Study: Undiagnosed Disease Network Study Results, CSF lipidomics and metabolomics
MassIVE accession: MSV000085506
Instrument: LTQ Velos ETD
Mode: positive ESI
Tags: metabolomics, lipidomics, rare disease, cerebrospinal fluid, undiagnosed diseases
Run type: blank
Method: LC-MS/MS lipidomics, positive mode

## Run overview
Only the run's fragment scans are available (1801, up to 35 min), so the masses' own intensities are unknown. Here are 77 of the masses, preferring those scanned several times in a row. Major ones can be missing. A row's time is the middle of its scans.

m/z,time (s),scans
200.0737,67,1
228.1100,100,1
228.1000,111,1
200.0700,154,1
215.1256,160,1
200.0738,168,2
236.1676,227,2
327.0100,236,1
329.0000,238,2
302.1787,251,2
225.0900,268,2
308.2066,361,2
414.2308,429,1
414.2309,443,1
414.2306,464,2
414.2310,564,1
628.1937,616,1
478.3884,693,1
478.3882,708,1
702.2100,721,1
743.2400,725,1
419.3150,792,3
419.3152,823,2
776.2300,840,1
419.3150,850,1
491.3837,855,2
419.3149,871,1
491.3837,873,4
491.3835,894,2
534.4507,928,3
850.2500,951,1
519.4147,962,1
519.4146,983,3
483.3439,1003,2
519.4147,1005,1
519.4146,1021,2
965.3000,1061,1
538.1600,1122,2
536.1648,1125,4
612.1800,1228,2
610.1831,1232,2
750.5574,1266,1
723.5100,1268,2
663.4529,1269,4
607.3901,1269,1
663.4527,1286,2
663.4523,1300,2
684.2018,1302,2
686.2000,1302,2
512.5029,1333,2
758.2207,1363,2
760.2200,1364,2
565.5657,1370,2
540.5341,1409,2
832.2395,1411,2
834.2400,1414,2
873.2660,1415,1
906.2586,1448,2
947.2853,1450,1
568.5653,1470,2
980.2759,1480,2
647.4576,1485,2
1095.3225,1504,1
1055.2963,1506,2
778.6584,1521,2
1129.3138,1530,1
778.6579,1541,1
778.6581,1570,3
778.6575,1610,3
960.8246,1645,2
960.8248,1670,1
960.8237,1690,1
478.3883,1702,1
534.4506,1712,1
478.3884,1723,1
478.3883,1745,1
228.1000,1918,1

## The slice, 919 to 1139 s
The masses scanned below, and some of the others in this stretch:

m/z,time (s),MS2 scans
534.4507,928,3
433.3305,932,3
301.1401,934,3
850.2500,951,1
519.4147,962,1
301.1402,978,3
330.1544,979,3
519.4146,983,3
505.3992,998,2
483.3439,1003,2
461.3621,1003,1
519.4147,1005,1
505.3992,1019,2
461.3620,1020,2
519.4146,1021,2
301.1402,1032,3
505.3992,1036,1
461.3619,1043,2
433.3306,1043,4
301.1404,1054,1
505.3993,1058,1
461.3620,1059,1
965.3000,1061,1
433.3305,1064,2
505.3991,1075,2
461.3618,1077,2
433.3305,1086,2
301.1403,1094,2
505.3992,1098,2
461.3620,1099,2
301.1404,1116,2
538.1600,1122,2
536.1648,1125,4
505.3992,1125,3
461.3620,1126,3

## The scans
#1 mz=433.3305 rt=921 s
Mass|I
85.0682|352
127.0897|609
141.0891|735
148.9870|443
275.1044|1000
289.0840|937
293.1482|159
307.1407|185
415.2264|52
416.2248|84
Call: Best ion formula, uncertain: C27H45O4+. A better scan would help confirm this. Much of the strong signal is not assigned to this ion.

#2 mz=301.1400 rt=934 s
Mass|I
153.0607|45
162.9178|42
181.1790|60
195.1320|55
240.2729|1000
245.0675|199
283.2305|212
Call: Composition C16H22NaO4+; not identified further. This ion alone may not settle the call.

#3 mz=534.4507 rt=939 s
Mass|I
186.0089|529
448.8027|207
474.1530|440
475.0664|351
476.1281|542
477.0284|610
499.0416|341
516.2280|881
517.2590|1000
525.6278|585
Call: Composition C33H60NO4+; not identified further. A better scan would help confirm this. Much of the strong signal is not assigned to this ion.

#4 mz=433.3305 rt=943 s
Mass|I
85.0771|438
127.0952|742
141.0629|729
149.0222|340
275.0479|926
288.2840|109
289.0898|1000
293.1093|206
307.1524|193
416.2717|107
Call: Best ion formula, uncertain: C27H45O4+. A better scan would help confirm this. Much of the strong signal is not assigned to this ion.

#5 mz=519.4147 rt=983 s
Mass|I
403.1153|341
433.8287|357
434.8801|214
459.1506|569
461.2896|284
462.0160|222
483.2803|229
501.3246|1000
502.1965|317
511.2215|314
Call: Best ion formula, uncertain: C31H55N2O4+. A better scan would help confirm this. Much of the strong signal is not assigned to this ion.

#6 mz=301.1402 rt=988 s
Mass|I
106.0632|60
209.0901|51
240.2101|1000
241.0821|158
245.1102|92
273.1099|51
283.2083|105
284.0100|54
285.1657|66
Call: Composition C16H22NaO4+; not identified further. This ion alone may not settle the call.

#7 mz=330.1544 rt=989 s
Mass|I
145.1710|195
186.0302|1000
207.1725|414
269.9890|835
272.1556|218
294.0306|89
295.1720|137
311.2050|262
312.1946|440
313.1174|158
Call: No formula scored well. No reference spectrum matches.

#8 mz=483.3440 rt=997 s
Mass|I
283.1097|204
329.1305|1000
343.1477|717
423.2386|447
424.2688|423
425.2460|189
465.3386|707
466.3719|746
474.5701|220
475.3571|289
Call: Composition C29H48NaO4+; not identified further. This ion alone may not settle the call.

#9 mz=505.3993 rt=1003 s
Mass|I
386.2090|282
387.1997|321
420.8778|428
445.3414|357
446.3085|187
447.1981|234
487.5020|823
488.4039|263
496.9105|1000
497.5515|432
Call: Best ion formula, uncertain: C30H53N2O4+. A better scan would help confirm this. Much of the strong signal is not assigned to this ion.

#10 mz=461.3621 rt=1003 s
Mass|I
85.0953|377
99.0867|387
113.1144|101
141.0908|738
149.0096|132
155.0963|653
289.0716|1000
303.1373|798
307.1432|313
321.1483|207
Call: Composition C29H49O4+; not identified further. A better scan would help confirm this. Much of the strong signal is not assigned to this ion.

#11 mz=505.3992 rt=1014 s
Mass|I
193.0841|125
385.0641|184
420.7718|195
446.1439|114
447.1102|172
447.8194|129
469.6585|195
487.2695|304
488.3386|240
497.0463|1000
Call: Best ion formula, uncertain: C30H53N2O4+. A better scan would help confirm this. Much of the strong signal is not assigned to this ion.

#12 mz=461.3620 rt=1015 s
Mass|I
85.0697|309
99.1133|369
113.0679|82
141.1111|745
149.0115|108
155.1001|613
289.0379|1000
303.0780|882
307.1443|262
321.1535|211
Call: Best ion formula, uncertain: C29H49O4+. A better scan would help confirm this. Much of the strong signal is not assigned to this ion.

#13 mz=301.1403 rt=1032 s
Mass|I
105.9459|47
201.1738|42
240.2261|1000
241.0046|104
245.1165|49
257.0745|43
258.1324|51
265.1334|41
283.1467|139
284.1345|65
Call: Composition C16H22NaO4+; not identified further. This ion alone may not settle the call.

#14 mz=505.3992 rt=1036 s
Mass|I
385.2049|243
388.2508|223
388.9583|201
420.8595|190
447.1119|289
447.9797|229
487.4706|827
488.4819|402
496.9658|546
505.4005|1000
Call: Best ion formula, uncertain: C30H53N2O4+. A better scan would help confirm this. Much of the strong signal is not assigned to this ion.

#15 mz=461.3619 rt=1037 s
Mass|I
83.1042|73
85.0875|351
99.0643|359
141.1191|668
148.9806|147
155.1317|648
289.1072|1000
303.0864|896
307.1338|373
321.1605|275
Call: Composition C29H49O4+; not identified further. A better scan would help confirm this. Much of the strong signal is not assigned to this ion.

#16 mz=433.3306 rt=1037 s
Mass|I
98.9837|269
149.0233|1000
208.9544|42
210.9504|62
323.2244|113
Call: Best ion formula, uncertain: C27H45O4+.
Peaks: 149.0233 C8H5O3+; 323.2244 C19H31O4+
Ranked candidates for C27H44O4 [M+H]+: 2-O-decyl 1-O-nonyl benzene-1,2-dicarboxylate, CCCCCCCCCCOC(=O)c1ccccc1C(=O)OCCCCCCCCC 0.16; something else 0.84

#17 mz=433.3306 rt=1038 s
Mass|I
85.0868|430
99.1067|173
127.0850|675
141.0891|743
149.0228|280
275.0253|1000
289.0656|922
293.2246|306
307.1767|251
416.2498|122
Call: Best ion formula, uncertain: C27H45O4+. A better scan would help confirm this. Much of the strong signal is not assigned to this ion.

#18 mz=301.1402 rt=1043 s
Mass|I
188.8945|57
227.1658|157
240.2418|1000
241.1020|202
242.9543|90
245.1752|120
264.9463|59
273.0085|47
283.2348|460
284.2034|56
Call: Best ion formula, uncertain: C16H22NaO4+. A better scan would help confirm this.

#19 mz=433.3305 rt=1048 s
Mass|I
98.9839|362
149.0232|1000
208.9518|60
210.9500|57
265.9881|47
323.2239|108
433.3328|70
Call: Best ion formula, uncertain: C27H45O4+.
Peaks: 149.0232 C8H5O3+; 323.2239 C19H31O4+; 433.3328 precursor
Ranked candidates for C27H44O4 [M+H]+: 2-O-decyl 1-O-nonyl benzene-1,2-dicarboxylate, CCCCCCCCCCOC(=O)c1ccccc1C(=O)OCCCCCCCCC 0.16; something else 0.84

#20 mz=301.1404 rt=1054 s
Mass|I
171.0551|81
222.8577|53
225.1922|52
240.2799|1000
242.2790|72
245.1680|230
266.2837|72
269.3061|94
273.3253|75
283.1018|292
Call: Best ion formula, uncertain: C16H22NaO4+. A better scan would help confirm this.

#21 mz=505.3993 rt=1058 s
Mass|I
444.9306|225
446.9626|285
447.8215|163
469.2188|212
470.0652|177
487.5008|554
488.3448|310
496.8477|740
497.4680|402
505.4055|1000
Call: Best ion formula, uncertain: C30H53N2O4+. A better scan would help confirm this. Much of the strong signal is not assigned to this ion.

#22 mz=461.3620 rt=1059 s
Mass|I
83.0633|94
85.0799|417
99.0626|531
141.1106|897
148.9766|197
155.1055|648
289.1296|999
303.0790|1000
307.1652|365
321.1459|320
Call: Composition C29H49O4+; not identified further. A better scan would help confirm this. Much of the strong signal is not assigned to this ion.

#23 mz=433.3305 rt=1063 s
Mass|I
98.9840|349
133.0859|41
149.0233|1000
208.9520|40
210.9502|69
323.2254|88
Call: Best ion formula, uncertain: C27H45O4+.
Peaks: 149.0233 C8H5O3+
Ranked candidates for C27H44O4 [M+H]+: 2-O-decyl 1-O-nonyl benzene-1,2-dicarboxylate, CCCCCCCCCCOC(=O)c1ccccc1C(=O)OCCCCCCCCC 0.16; something else 0.84

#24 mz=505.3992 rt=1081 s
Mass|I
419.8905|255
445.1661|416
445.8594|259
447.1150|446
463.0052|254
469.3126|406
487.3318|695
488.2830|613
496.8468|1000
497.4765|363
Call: Best ion formula, uncertain: C30H53N2O4+. A better scan would help confirm this. Much of the strong signal is not assigned to this ion.

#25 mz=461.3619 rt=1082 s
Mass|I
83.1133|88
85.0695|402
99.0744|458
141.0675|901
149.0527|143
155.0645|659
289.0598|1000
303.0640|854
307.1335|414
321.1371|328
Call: Best ion formula, uncertain: C29H49O4+. A better scan would help confirm this. Much of the strong signal is not assigned to this ion.

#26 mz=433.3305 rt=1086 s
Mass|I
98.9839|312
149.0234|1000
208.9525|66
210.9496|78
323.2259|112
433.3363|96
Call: Best ion formula, uncertain: C27H45O4+.
Peaks: 149.0234 C8H5O3+; 433.3363 precursor
Ranked candidates for C27H44O4 [M+H]+: 2-O-decyl 1-O-nonyl benzene-1,2-dicarboxylate, CCCCCCCCCCOC(=O)c1ccccc1C(=O)OCCCCCCCCC 0.16; something else 0.84

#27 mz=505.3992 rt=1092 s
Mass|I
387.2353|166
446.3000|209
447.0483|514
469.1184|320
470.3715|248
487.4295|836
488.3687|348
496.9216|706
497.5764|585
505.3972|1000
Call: Best ion formula, uncertain: C30H53N2O4+. A better scan would help confirm this. Much of the strong signal is not assigned to this ion.

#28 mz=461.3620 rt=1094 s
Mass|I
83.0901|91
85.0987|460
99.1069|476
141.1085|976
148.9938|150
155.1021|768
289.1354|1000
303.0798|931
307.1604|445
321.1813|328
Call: Composition C29H49O4+; not identified further. A better scan would help confirm this. Much of the strong signal is not assigned to this ion.

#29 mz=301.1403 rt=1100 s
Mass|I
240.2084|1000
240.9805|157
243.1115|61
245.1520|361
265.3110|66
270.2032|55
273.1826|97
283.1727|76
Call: Composition C16H22NaO4+; not identified further. This ion alone may not settle the call.

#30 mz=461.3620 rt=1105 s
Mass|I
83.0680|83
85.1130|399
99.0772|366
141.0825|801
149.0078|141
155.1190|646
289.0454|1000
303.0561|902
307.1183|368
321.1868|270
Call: Composition C29H49O4+; not identified further. A better scan would help confirm this. Much of the strong signal is not assigned to this ion.

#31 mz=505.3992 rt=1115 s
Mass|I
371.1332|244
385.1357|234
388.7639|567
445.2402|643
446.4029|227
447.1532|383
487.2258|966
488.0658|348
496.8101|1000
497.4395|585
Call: Best ion formula, uncertain: C30H53N2O4+. A better scan would help confirm this. Much of the strong signal is not assigned to this ion.

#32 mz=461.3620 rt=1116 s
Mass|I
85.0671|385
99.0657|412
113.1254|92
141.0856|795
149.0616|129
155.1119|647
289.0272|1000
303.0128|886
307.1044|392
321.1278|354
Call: Best ion formula, uncertain: C29H49O4+. A better scan would help confirm this. Much of the strong signal is not assigned to this ion.

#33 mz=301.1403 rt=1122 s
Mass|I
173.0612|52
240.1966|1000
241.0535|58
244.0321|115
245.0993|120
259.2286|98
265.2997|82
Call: Composition C16H22NaO4+; not identified further. This ion alone may not settle the call.

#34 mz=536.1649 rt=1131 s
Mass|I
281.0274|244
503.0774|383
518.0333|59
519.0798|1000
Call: Reads as siloxane background ion. A better scan would help confirm this.

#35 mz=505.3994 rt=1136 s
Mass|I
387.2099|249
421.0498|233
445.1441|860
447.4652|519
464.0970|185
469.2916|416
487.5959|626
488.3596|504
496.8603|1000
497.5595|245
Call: Best ion formula, uncertain: C30H53N2O4+. A better scan would help confirm this. Much of the strong signal is not assigned to this ion.

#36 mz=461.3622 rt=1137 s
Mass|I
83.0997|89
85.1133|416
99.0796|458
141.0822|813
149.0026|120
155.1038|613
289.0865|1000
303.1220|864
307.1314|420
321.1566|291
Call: Best ion formula, uncertain: C29H49O4+. A better scan would help confirm this. Much of the strong signal is not assigned to this ion.

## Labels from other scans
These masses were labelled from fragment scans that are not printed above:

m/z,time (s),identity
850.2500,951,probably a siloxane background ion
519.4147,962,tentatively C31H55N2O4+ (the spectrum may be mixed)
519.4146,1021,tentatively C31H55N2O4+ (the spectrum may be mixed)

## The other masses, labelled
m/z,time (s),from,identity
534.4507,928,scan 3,probably C33H60NO4+ (the spectrum may be mixed)
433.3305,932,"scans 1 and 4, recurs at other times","tentatively C27H45O4+ (the spectrum may be mixed) (perhaps background, or a peak's tail)"
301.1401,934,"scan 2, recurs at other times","probably C16H22NaO4+ (perhaps background, or a peak's tail)"
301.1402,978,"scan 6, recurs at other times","probably C16H22NaO4+ (perhaps background, or a peak's tail)"
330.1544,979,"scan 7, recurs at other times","unlabelled (perhaps background, or a peak's tail)"
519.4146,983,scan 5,tentatively C31H55N2O4+ (the spectrum may be mixed)
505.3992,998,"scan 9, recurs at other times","tentatively C30H53N2O4+ (the spectrum may be mixed) (perhaps background, or a peak's tail)"
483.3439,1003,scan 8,probably C29H48NaO4+
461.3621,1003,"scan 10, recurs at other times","probably C29H49O4+ (the spectrum may be mixed) (perhaps background, or a peak's tail)"
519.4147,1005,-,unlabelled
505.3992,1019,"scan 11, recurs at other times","tentatively C30H53N2O4+ (the spectrum may be mixed) (perhaps background, or a peak's tail)"
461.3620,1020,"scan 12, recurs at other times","tentatively C29H49O4+ (the spectrum may be mixed) (perhaps background, or a peak's tail)"
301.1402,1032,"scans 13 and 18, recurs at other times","probably C16H22NaO4+ (perhaps background, or a peak's tail)"
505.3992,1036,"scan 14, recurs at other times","tentatively C30H53N2O4+ (the spectrum may be mixed) (perhaps background, or a peak's tail)"
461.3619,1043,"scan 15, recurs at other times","probably C29H49O4+ (the spectrum may be mixed) (perhaps background, or a peak's tail)"
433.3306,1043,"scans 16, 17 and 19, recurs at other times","tentatively C27H45O4+ (perhaps background, or a peak's tail)"
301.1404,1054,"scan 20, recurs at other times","tentatively C16H22NaO4+ (perhaps background, or a peak's tail)"
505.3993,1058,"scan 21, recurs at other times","tentatively C30H53N2O4+ (the spectrum may be mixed) (perhaps background, or a peak's tail)"
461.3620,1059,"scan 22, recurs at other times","probably C29H49O4+ (the spectrum may be mixed) (perhaps background, or a peak's tail)"
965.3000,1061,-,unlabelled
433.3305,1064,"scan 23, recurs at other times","tentatively C27H45O4+ (perhaps background, or a peak's tail)"
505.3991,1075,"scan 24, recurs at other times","tentatively C30H53N2O4+ (the spectrum may be mixed) (perhaps background, or a peak's tail)"
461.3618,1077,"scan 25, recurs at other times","tentatively C29H49O4+ (the spectrum may be mixed) (perhaps background, or a peak's tail)"
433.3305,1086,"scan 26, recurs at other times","tentatively C27H45O4+ (perhaps background, or a peak's tail)"
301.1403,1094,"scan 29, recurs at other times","probably C16H22NaO4+ (perhaps background, or a peak's tail)"
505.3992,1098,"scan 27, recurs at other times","tentatively C30H53N2O4+ (the spectrum may be mixed) (perhaps background, or a peak's tail)"
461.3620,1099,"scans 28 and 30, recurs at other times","probably C29H49O4+ (the spectrum may be mixed) (perhaps background, or a peak's tail)"
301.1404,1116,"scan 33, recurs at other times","probably C16H22NaO4+ (perhaps background, or a peak's tail)"
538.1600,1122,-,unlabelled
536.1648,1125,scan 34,probably a siloxane background ion
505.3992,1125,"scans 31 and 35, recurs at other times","tentatively C30H53N2O4+ (the spectrum may be mixed) (perhaps background, or a peak's tail)"
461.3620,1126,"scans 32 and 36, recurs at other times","tentatively C29H49O4+ (the spectrum may be mixed) (perhaps background, or a peak's tail)"